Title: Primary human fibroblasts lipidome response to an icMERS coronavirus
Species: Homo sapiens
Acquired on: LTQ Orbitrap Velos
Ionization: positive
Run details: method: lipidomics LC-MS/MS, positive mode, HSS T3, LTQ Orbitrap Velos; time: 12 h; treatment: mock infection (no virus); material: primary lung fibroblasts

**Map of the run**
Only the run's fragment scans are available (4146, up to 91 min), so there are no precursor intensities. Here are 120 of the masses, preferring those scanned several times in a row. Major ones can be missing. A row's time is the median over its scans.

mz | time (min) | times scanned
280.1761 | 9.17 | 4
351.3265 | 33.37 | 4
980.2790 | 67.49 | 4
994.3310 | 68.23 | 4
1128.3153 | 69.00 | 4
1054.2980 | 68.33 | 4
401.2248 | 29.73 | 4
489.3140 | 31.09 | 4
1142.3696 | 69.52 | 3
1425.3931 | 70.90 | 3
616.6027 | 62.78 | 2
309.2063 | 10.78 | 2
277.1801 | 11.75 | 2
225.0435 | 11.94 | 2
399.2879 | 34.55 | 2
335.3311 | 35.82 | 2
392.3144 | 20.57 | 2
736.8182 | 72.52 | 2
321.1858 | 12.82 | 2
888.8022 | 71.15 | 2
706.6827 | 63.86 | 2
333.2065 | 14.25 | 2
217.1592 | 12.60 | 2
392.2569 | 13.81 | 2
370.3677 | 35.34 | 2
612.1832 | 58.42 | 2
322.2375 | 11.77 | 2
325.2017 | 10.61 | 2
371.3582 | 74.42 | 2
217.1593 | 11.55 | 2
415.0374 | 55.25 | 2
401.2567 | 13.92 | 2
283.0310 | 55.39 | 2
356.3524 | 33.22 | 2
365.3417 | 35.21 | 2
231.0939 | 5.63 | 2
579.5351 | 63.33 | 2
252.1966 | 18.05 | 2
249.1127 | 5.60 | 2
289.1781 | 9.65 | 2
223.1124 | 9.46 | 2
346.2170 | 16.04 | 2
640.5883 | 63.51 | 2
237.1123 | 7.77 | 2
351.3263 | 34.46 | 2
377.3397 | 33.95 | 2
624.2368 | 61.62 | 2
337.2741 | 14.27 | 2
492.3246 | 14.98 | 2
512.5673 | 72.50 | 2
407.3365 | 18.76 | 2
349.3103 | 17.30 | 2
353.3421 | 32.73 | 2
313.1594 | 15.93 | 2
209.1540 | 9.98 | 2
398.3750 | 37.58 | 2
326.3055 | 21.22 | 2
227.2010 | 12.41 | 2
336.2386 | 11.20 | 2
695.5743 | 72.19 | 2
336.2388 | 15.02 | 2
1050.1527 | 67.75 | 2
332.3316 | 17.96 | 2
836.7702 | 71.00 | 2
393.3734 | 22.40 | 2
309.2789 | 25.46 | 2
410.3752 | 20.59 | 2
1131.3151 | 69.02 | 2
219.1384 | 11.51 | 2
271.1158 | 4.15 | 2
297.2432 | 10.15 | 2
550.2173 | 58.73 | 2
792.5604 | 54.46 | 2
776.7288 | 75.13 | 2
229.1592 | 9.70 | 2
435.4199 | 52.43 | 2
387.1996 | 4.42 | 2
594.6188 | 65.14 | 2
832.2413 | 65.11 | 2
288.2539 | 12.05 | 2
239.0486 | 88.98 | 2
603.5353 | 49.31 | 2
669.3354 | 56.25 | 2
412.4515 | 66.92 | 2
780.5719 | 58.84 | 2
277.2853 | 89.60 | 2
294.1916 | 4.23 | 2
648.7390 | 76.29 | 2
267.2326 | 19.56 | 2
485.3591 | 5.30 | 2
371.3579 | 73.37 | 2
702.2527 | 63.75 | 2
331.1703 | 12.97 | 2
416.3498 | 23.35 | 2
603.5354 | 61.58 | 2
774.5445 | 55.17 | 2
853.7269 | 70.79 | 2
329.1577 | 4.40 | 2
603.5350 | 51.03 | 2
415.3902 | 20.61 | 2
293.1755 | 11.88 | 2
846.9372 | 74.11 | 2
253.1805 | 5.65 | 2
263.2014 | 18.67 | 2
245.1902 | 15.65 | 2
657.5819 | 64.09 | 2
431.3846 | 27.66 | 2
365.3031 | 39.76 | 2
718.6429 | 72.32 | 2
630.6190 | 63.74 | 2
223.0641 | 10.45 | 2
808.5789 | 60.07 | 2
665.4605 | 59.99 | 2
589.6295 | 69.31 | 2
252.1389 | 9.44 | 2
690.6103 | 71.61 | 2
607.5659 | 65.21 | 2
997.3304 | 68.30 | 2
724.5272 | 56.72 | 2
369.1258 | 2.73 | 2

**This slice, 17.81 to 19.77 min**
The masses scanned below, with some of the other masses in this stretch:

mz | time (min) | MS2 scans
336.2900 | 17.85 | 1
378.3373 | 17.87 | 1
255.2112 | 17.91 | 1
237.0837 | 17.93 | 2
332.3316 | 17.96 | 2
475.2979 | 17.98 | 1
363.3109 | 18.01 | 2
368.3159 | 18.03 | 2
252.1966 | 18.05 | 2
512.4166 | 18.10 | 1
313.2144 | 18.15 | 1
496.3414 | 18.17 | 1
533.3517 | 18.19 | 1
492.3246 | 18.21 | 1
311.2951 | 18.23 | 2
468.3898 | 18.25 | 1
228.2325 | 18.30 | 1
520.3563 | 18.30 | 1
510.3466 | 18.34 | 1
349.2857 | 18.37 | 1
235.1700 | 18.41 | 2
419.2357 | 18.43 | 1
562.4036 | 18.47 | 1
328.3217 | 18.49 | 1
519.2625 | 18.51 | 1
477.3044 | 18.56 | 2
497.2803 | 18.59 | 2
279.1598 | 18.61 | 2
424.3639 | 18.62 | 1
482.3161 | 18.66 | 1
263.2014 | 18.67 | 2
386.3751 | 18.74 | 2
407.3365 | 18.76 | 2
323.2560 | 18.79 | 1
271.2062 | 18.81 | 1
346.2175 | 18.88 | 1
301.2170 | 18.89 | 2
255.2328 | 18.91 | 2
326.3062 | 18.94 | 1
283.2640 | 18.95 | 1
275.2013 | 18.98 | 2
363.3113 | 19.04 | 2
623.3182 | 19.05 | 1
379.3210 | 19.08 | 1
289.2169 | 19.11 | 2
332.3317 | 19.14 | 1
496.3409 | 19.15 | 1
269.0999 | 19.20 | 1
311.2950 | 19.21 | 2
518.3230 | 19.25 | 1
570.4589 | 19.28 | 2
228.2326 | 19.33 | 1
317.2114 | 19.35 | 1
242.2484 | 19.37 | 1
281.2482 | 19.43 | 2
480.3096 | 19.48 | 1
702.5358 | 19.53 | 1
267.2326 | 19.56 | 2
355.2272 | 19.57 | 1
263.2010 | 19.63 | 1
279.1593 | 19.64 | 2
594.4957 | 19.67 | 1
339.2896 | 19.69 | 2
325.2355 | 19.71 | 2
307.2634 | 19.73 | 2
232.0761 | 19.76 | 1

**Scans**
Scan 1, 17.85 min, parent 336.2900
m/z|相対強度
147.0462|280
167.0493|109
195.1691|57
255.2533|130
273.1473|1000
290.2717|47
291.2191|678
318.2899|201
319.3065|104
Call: Ion formula probably C21H38NO2+. Some main peaks are unassigned, so the spectrum may be mixed.

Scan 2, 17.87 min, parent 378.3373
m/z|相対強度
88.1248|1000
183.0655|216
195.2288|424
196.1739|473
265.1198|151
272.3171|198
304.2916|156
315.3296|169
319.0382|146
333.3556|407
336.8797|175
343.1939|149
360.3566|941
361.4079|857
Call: Ion formula probably C24H44NO2+. Some main peaks are unassigned, so the spectrum may be mixed.

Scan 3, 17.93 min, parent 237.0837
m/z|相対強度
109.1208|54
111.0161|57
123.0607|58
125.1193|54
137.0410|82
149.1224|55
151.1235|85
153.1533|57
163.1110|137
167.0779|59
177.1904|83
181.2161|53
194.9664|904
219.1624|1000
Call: Likely inorganic or metal-containing ion. This scan alone may not settle the call. Estimated probability 0.91.

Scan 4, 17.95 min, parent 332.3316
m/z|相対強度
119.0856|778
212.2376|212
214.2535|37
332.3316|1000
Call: [M]+ of C23H42N; probably dodecyl-[(4-ethylphenyl)methyl]-dimethylazanium, CCCCCCCCCCCC[N+](C)(C)Cc1ccc(CC)cc1 or a near isomer. Estimated probability 0.72. Likely class: Benzene and substituted derivatives.
Annotated peaks: 119.0856: C9H11+; 212.2376: C14H30N+; 214.2535: C14H32N+; 332.3316: C23H42N+ precursor

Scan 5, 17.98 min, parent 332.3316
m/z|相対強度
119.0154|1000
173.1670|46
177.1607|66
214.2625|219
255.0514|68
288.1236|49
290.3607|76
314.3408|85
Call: Ion formula C23H42N+; adduct and structure open. This scan alone may not settle the call. Some main peaks are unassigned, so the spectrum may be mixed.

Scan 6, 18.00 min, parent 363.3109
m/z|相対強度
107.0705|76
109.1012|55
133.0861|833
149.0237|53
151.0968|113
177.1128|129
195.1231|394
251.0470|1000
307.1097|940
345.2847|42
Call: Ion formula probably C20H43O5+.

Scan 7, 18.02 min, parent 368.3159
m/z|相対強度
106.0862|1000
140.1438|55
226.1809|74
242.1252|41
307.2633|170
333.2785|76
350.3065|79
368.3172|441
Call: Tentatively the lipid FA 18:2 amide of diethanolamine (C22H41NO3, [M+H]+). Estimated probability 0.54.
Annotated peaks: 106.0862: C4H12NO2+; 140.1438: C9H18N+; 226.1809: C13H24NO2+; 307.2633: C20H35O2+; 333.2785: C22H37O2+; 350.3065: C22H40NO2+; 368.3172: C22H42NO3+ precursor

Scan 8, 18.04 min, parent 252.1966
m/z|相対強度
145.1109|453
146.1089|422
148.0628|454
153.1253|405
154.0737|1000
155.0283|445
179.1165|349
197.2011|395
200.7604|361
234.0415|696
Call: Ion formula probably C15H26NO2+.

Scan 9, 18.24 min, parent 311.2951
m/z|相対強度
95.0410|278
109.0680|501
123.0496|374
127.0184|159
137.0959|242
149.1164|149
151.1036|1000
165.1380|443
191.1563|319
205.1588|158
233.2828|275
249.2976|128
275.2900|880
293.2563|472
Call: Ion formula probably C20H39O2+. Some main peaks are unassigned, so the spectrum may be mixed.

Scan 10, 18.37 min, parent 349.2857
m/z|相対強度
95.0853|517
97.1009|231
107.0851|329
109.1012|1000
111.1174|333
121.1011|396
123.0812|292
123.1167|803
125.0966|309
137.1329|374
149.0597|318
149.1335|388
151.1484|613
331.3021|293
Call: Ranked ion formulas (unconfirmed): C21H37N2O2+, score 0.83. Top candidate: [M+H]+ of C21H36N2O2. Under C21H37N2O2+: peaks explained: 151.1484 C11H19+, 149.1335 C11H17+, 149.0597 C9H9O2+, 137.1329 C10H17+, 125.0966 C8H13O+, 123.1167 C9H15+, 123.0812 C8H11O+, 121.1011 C9H13+, 111.1174 C8H15+, 109.1012 C8H13+, 107.0851 C8H11+, 97.1009 C7H13+, 95.0853 C7H11+.

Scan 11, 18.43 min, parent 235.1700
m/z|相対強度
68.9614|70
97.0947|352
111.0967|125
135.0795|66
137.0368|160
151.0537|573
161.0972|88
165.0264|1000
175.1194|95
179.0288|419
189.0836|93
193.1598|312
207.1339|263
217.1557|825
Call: Ion formula C15H23O2+; adduct and structure open. This scan alone may not settle the call. Some main peaks are unassigned, so the spectrum may be mixed.

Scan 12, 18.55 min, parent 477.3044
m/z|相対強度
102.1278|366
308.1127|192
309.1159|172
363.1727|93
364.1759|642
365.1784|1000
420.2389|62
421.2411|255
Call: Precursor loses C4H8 to 421.2411. Low-mass fragments fit 102.1278 C6H16N+.

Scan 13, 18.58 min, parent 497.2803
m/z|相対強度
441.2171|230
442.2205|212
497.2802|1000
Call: Tentatively bis(2,4-ditert-butylphenyl) hydrogen phosphate, CC(C)(C)c1ccc(OP(=O)(O)Oc2ccc(C(C)(C)C)cc2C(C)(C)C)c(C(C)(C)C)c1 (C28H43O4P, [M+Na]+). Estimated probability 0.51. Likely class: Organic phosphoric acids and derivatives. Another ion of the same compound would help confirm this.
Annotated peaks: 441.2171: C24H35NaO4P+; 497.2802: C28H43NaO4P+ precursor

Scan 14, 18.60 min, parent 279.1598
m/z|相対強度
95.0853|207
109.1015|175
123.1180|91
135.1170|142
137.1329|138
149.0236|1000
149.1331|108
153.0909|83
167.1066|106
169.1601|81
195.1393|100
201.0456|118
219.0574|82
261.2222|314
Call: C16H23O4+; most likely C16H22O4 as [M+H]+. No structure assigned. Estimated probability 0.86. Likely class: Benzene and substituted derivatives.
Ranked candidates for C16H22O4 [M+H]+: 0.13 Dibutyl phthalate, CCCCOC(=O)c1ccccc1C(=O)OCCCC; 0.03 Diisobutyl phthalate, CC(C)COC(=O)c1ccccc1C(=O)OCC(C)C; 0.84 not listed
Annotated peaks: 95.0853: C7H11+; 109.1015: C8H13+; 135.1170: C10H15+; 137.1329: C10H17+; 149.0236: C8H5O3+; 149.1331: C11H17+; 153.0909: C9H13O2+; 167.1066: C10H15O2+

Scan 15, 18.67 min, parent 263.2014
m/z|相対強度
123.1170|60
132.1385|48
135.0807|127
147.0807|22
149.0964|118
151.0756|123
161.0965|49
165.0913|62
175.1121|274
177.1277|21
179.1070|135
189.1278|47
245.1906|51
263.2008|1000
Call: Ion formula C17H27O2+; adduct and structure open. Estimated probability 0.99.
Annotated peaks: 123.1170: C9H15+; 135.0807: C9H11O+; 147.0807: C10H11O+; 149.0964: C10H13O+; 151.0756: C9H11O2+; 161.0965: C11H13O+; 165.0913: C10H13O2+; 175.1121: C12H15O+; 177.1277: C12H17O+; 179.1070: C11H15O2+; 189.1278: C13H17O+; 245.1906: C17H25O+; 263.2008: C17H27O2+ precursor

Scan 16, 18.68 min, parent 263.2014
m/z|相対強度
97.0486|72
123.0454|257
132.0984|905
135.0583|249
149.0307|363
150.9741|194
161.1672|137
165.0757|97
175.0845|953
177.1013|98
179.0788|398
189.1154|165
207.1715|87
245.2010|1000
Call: Ion formula C17H27O2+; adduct and structure open. This scan alone may not settle the call. Some main peaks are unassigned, so the spectrum may be mixed.

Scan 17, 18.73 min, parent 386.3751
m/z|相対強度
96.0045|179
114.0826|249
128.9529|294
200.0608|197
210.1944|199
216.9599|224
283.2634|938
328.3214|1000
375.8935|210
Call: Ranked ion formulas (unconfirmed): C22H48N3O2+, score 0.09.

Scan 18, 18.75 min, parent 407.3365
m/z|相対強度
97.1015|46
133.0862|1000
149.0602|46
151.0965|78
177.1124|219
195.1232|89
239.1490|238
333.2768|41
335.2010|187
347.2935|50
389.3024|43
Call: C22H47O6+; most likely C22H46O6 as [M+H]+. No structure assigned. Estimated probability 0.96. Likely class: Organooxygen compounds.
Annotated peaks: 97.1015: C7H13+; 151.0965: C6H15O4+; 195.1232: C8H19O5+; 239.1490: C10H23O6+

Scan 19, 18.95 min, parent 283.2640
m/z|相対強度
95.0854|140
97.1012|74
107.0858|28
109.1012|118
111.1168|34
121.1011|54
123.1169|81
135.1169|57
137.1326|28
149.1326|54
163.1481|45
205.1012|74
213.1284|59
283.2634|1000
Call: Ion formula C18H35O2+; adduct and structure open. Estimated probability 1.00.
Annotated peaks: 95.0854: C7H11+; 97.1012: C7H13+; 107.0858: C8H11+; 109.1012: C8H13+; 111.1168: C8H15+; 121.1011: C9H13+; 123.1169: C9H15+; 135.1169: C10H15+; 137.1326: C10H17+; 149.1326: C11H17+; 283.2634: C18H35O2+ precursor

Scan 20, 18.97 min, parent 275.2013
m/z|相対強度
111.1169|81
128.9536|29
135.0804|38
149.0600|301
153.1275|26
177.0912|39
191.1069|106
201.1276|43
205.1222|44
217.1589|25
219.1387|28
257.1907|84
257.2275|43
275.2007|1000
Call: Ion formula C18H27O2+; adduct and structure open. Estimated probability 0.99.
Annotated peaks: 111.1169: C8H15+; 135.0804: C9H11O+; 149.0600: C9H9O2+; 153.1275: C10H17O+; 177.0912: C11H13O2+; 191.1069: C12H15O2+; 201.1276: C14H17O+; 205.1222: C13H17O2+; 217.1589: C15H21O+; 219.1387: C14H19O2+; 257.1907: C18H25O+; 275.2007: C18H27O2+ precursor

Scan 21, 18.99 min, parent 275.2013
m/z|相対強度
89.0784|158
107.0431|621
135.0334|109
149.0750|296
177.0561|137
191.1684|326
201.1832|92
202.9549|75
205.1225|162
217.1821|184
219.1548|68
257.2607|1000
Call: Ion formula C18H27O2+; adduct and structure open. This scan alone may not settle the call. Some main peaks are unassigned, so the spectrum may be mixed.

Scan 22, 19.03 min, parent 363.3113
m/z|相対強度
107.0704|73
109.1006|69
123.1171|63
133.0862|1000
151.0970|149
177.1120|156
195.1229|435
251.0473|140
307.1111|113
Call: C20H43O5+; most likely C20H42O5 as [M+H]+. No structure assigned. Estimated probability 0.94. Likely class: Organooxygen compounds.
Annotated peaks: 107.0704: C4H11O3+; 109.1006: C8H13+; 123.1171: C9H15+; 151.0970: C6H15O4+; 195.1229: C8H19O5+

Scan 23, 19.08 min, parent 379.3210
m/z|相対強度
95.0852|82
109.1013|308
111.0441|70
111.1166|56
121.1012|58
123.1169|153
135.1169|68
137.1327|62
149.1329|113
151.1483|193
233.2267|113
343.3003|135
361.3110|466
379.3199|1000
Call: Ion formula C24H43O3+; adduct and structure open. Estimated probability 0.98.
Annotated peaks: 95.0852: C7H11+; 109.1013: C8H13+; 111.0441: C6H7O2+; 111.1166: C8H15+; 121.1012: C9H13+; 123.1169: C9H15+; 135.1169: C10H15+; 137.1327: C10H17+; 149.1329: C11H17+; 151.1483: C11H19+; 233.2267: C17H29+; 343.3003: C24H39O+; 361.3110: C24H41O2+; 379.3199: C24H43O3+ precursor

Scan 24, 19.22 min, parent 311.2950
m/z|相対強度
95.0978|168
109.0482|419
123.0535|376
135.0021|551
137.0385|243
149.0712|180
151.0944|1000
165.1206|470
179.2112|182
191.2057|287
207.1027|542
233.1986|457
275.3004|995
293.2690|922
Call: Ion formula probably C20H39O2+. Some main peaks are unassigned, so the spectrum may be mixed.

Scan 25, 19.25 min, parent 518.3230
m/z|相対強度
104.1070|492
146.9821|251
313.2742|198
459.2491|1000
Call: [M+Na]+ of LPC 16:0, C24H50NO7P; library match, given at the level the spectrum supports.
Annotated peaks: 104.1070: C5H14NO+; 146.9821: C2H5NaO4P+; 313.2742: C19H37O3+; 459.2491: C21H41NaO7P+

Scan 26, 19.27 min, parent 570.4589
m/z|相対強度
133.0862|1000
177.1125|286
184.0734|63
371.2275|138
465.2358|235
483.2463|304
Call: C29H64NO9+; most likely C29H60O9 as [M+NH4]+. No structure assigned. Estimated probability 0.85.
Ranked candidates for C29H60O9 [M+NH4]+: 0.43 CCCCCCCCCCCCCOCCOCCOCCOCCOCCOCCOCCOCCO; 0.15 CCCCCCCCCCCC(C)OCCOCCOCCOCCOCCOCCOCCOCCO; 0.05 CC(C)CCCCCCCCCCOCCOCCOCCOCCOCCOCCOCCOCCO; 0.37 not listed
Annotated peaks: 133.0862: C6H13O3+; 177.1125: C8H17O4+; 371.2275: C16H35O9+

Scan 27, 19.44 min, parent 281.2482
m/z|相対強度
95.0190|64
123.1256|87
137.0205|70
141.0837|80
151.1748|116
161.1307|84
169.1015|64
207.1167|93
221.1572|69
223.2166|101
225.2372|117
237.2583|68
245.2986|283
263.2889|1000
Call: Ion formula C18H33O2+; adduct and structure open. This scan alone may not settle the call. Some main peaks are unassigned, so the spectrum may be mixed.

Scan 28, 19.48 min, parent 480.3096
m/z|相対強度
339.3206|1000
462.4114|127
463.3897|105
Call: Ion formula C23H47NO7P+; adduct and structure open. This scan alone may not settle the call.

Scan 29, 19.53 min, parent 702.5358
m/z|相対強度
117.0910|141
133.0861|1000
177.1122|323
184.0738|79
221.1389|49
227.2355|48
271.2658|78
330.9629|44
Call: C35H76NO12+; most likely C35H72O12 as [M+NH4]+. No structure assigned. Estimated probability 0.95.
Ranked candidates for C35H72O12 [M+NH4]+: 0.20 CCCCCCCCCCCCCOCCOCCOCCOCCOCCOCCOCCOCCOCCOCCOCCO; 0.11 CC(C)CCCCCCCCCCOCCOCCOCCOCCOCCOCCOCCOCCOCCOCCOCCO; 0.69 not listed
Annotated peaks: 117.0910: C6H13O2+; 133.0861: C6H13O3+; 177.1122: C8H17O4+; 221.1389: C10H21O5+

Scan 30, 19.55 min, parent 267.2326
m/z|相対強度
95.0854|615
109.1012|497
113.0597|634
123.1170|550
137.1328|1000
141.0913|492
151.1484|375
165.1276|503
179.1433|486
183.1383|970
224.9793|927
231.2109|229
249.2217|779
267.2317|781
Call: C17H31O2+; most likely C17H30O2 as [M+H]+. No structure assigned. Estimated probability 0.75.
Ranked candidates for C17H30O2 [M+H]+: 0.22 4-dodecyl-2-methyl-2H-furan-5-one, CCCCCCCCCCCCC1=CC(C)OC1=O; 0.07 Capensifuranone, CCCC(C)CC(C)CC(C)C1OC(=O)C(C)=C1C; 0.06 2-heptyl-4-hexyl-2H-furan-5-one, CCCCCCCC1C=C(CCCCCC)C(=O)O1; 0.65 not listed
Annotated peaks: 95.0854: C7H11+; 109.1012: C8H13+; 113.0597: C6H9O2+; 123.1170: C9H15+; 137.1328: C10H17+; 141.0913: C8H13O2+; 151.1484: C11H19+; 165.1276: C11H17O+; 179.1433: C12H19O+; 183.1383: C11H19O2+; 231.2109: C17H27+; 249.2217: C17H29O+; 267.2317: C17H31O2+ precursor

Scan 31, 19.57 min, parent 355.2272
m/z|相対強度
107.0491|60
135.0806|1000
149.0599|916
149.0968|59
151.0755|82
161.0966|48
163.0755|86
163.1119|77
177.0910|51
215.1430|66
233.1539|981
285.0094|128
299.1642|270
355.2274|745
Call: C23H31O3+; most likely C23H30O3 as [M+H]+. No structure assigned. Estimated probability 0.98.
Annotated peaks: 107.0491: C7H7O+; 135.0806: C9H11O+; 149.0599: C9H9O2+; 149.0968: C10H13O+; 151.0755: C9H11O2+; 161.0966: C11H13O+; 163.0755: C10H11O2+; 163.1119: C11H15O+; 177.0910: C11H13O2+; 215.1430: C15H19O+; 233.1539: C15H21O2+; 299.1642: C19H23O3+; 355.2274: C23H31O3+ precursor

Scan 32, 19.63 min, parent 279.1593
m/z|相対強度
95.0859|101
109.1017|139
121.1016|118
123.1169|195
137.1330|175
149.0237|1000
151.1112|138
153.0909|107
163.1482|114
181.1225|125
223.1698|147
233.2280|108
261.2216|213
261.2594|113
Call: C16H23O4+; most likely C16H22O4 as [M+H]+. No structure assigned. Estimated probability 0.80.
Ranked candidates for C16H22O4 [M+H]+: 0.07 Dibutyl phthalate, CCCCOC(=O)c1ccccc1C(=O)OCCCC; 0.03 Octyl hydrogen phthalate, CCCCCCCCOC(=O)c1ccccc1C(=O)O; 0.90 not listed
Annotated peaks: 95.0859: C7H11+; 109.1017: C8H13+; 121.1016: C9H13+; 123.1169: C9H15+; 137.1330: C10H17+; 149.0237: C8H5O3+; 151.1112: C10H15O+; 153.0909: C9H13O2+; 163.1482: C12H19+; 181.1225: C11H17O2+; 223.1698: C14H23O2+

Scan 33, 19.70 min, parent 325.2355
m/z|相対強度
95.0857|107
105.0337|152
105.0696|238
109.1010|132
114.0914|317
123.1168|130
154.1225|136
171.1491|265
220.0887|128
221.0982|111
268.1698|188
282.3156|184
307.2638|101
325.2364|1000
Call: Low-mass fragments fit 123.1168 C9H15+, 114.0914 C6H12NO+, 109.1010 C8H13+, 105.0696 C8H9+, 95.0857 C7H11+.

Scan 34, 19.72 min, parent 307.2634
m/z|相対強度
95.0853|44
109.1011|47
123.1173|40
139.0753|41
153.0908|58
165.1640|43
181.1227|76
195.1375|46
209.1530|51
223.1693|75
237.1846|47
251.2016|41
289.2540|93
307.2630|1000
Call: Ion formula C20H35O2+; adduct and structure open. Estimated probability 1.00.
Annotated peaks: 95.0853: C7H11+; 109.1011: C8H13+; 123.1173: C9H15+; 139.0753: C8H11O2+; 153.0908: C9H13O2+; 165.1640: C12H21+; 181.1227: C11H17O2+; 195.1375: C12H19O2+; 209.1530: C13H21O2+; 223.1693: C14H23O2+; 237.1846: C15H25O2+; 251.2016: C16H27O2+; 289.2540: C20H33O+; 307.2630: C20H35O2+ precursor

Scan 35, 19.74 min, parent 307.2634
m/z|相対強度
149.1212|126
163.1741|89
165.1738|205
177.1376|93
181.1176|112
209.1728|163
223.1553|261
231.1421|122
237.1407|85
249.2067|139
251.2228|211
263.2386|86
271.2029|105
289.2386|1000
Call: Ion formula probably C20H35O2+. Some main peaks are unassigned, so the spectrum may be mixed.

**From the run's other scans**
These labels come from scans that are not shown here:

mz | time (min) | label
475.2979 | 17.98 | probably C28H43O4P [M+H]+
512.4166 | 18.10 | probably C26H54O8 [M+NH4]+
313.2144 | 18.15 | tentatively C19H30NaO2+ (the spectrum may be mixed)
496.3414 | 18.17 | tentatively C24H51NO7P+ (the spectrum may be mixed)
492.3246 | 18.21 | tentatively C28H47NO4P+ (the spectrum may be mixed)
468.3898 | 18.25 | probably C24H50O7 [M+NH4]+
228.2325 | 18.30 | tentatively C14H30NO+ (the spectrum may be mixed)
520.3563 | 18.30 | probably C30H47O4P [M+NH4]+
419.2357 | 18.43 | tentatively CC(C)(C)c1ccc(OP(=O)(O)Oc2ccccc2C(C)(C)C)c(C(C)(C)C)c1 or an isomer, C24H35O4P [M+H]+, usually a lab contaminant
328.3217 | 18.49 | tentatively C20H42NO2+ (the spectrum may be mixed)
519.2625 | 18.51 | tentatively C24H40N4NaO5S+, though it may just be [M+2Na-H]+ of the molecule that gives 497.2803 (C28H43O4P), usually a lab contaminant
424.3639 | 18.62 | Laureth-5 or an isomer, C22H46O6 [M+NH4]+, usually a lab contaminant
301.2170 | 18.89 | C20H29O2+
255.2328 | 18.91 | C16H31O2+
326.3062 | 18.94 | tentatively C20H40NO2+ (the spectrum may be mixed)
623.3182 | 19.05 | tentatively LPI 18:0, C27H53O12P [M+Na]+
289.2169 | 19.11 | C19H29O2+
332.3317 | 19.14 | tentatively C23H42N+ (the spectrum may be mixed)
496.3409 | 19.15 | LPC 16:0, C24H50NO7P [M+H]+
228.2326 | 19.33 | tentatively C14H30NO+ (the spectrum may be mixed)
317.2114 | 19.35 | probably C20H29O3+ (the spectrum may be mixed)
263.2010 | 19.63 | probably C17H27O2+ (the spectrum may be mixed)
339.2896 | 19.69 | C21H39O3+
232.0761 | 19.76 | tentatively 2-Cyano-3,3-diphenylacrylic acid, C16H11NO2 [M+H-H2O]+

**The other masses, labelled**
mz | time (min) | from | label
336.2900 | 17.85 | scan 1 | tentatively C21H38NO2+ (the spectrum may be mixed)
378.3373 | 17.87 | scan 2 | tentatively C24H44NO2+ (the spectrum may be mixed)
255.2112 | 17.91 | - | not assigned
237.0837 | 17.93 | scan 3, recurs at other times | probably an inorganic or metal-containing ion (perhaps background, or a peak's tail)
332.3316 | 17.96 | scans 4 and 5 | likely dodecyl-[(4-ethylphenyl)methyl]-dimethylazanium or an isomer, C23H42N [M]+, usually a lab contaminant
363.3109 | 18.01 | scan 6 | tentatively C20H43O5+
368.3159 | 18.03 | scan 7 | tentatively FA 18:2 amide of diethanolamine, C22H41NO3 [M+H]+, usually a lab contaminant
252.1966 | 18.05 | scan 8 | tentatively C15H26NO2+
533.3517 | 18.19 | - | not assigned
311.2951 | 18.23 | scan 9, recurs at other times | tentatively C20H39O2+ (the spectrum may be mixed) (perhaps background, or a peak's tail)
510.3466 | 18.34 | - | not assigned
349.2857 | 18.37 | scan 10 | not assigned
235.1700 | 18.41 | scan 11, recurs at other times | probably C15H23O2+ (the spectrum may be mixed) (perhaps background, or a peak's tail)
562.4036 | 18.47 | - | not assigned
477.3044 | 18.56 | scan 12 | not assigned
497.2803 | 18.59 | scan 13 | tentatively bis(2,4-ditert-butylphenyl) hydrogen phosphate, C28H43O4P [M+Na]+, usually a lab contaminant
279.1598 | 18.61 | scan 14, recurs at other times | probably C16H22O4 [M+H]+ (perhaps background, or a peak's tail)
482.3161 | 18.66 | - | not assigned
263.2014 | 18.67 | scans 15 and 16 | C17H27O2+
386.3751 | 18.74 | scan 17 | not assigned
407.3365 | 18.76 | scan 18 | probably C22H46O6 [M+H]+
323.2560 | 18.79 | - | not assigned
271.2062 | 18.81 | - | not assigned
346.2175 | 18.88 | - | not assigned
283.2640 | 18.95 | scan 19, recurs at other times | C18H35O2+ (perhaps background, or a peak's tail)
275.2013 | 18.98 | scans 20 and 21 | C18H27O2+
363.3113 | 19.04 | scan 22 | probably C20H42O5 [M+H]+
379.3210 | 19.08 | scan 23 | C24H43O3+
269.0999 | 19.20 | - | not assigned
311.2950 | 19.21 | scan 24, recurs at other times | tentatively C20H39O2+ (the spectrum may be mixed) (perhaps background, or a peak's tail)
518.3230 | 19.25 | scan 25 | putatively LPC 16:0, C24H50NO7P [M+Na]+
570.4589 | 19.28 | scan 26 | probably C29H60O9 [M+NH4]+
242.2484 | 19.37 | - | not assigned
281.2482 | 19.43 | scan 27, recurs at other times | probably C18H33O2+ (the spectrum may be mixed) (perhaps background, or a peak's tail)
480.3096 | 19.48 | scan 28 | probably C23H47NO7P+
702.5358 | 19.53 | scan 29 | probably C35H72O12 [M+NH4]+
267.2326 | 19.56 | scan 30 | probably C17H30O2 [M+H]+
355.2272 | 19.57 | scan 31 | probably C23H30O3 [M+H]+
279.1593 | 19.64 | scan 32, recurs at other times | probably C16H22O4 [M+H]+ (perhaps background, or a peak's tail)
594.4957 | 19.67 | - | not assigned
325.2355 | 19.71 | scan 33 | not assigned
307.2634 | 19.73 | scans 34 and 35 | C20H35O2+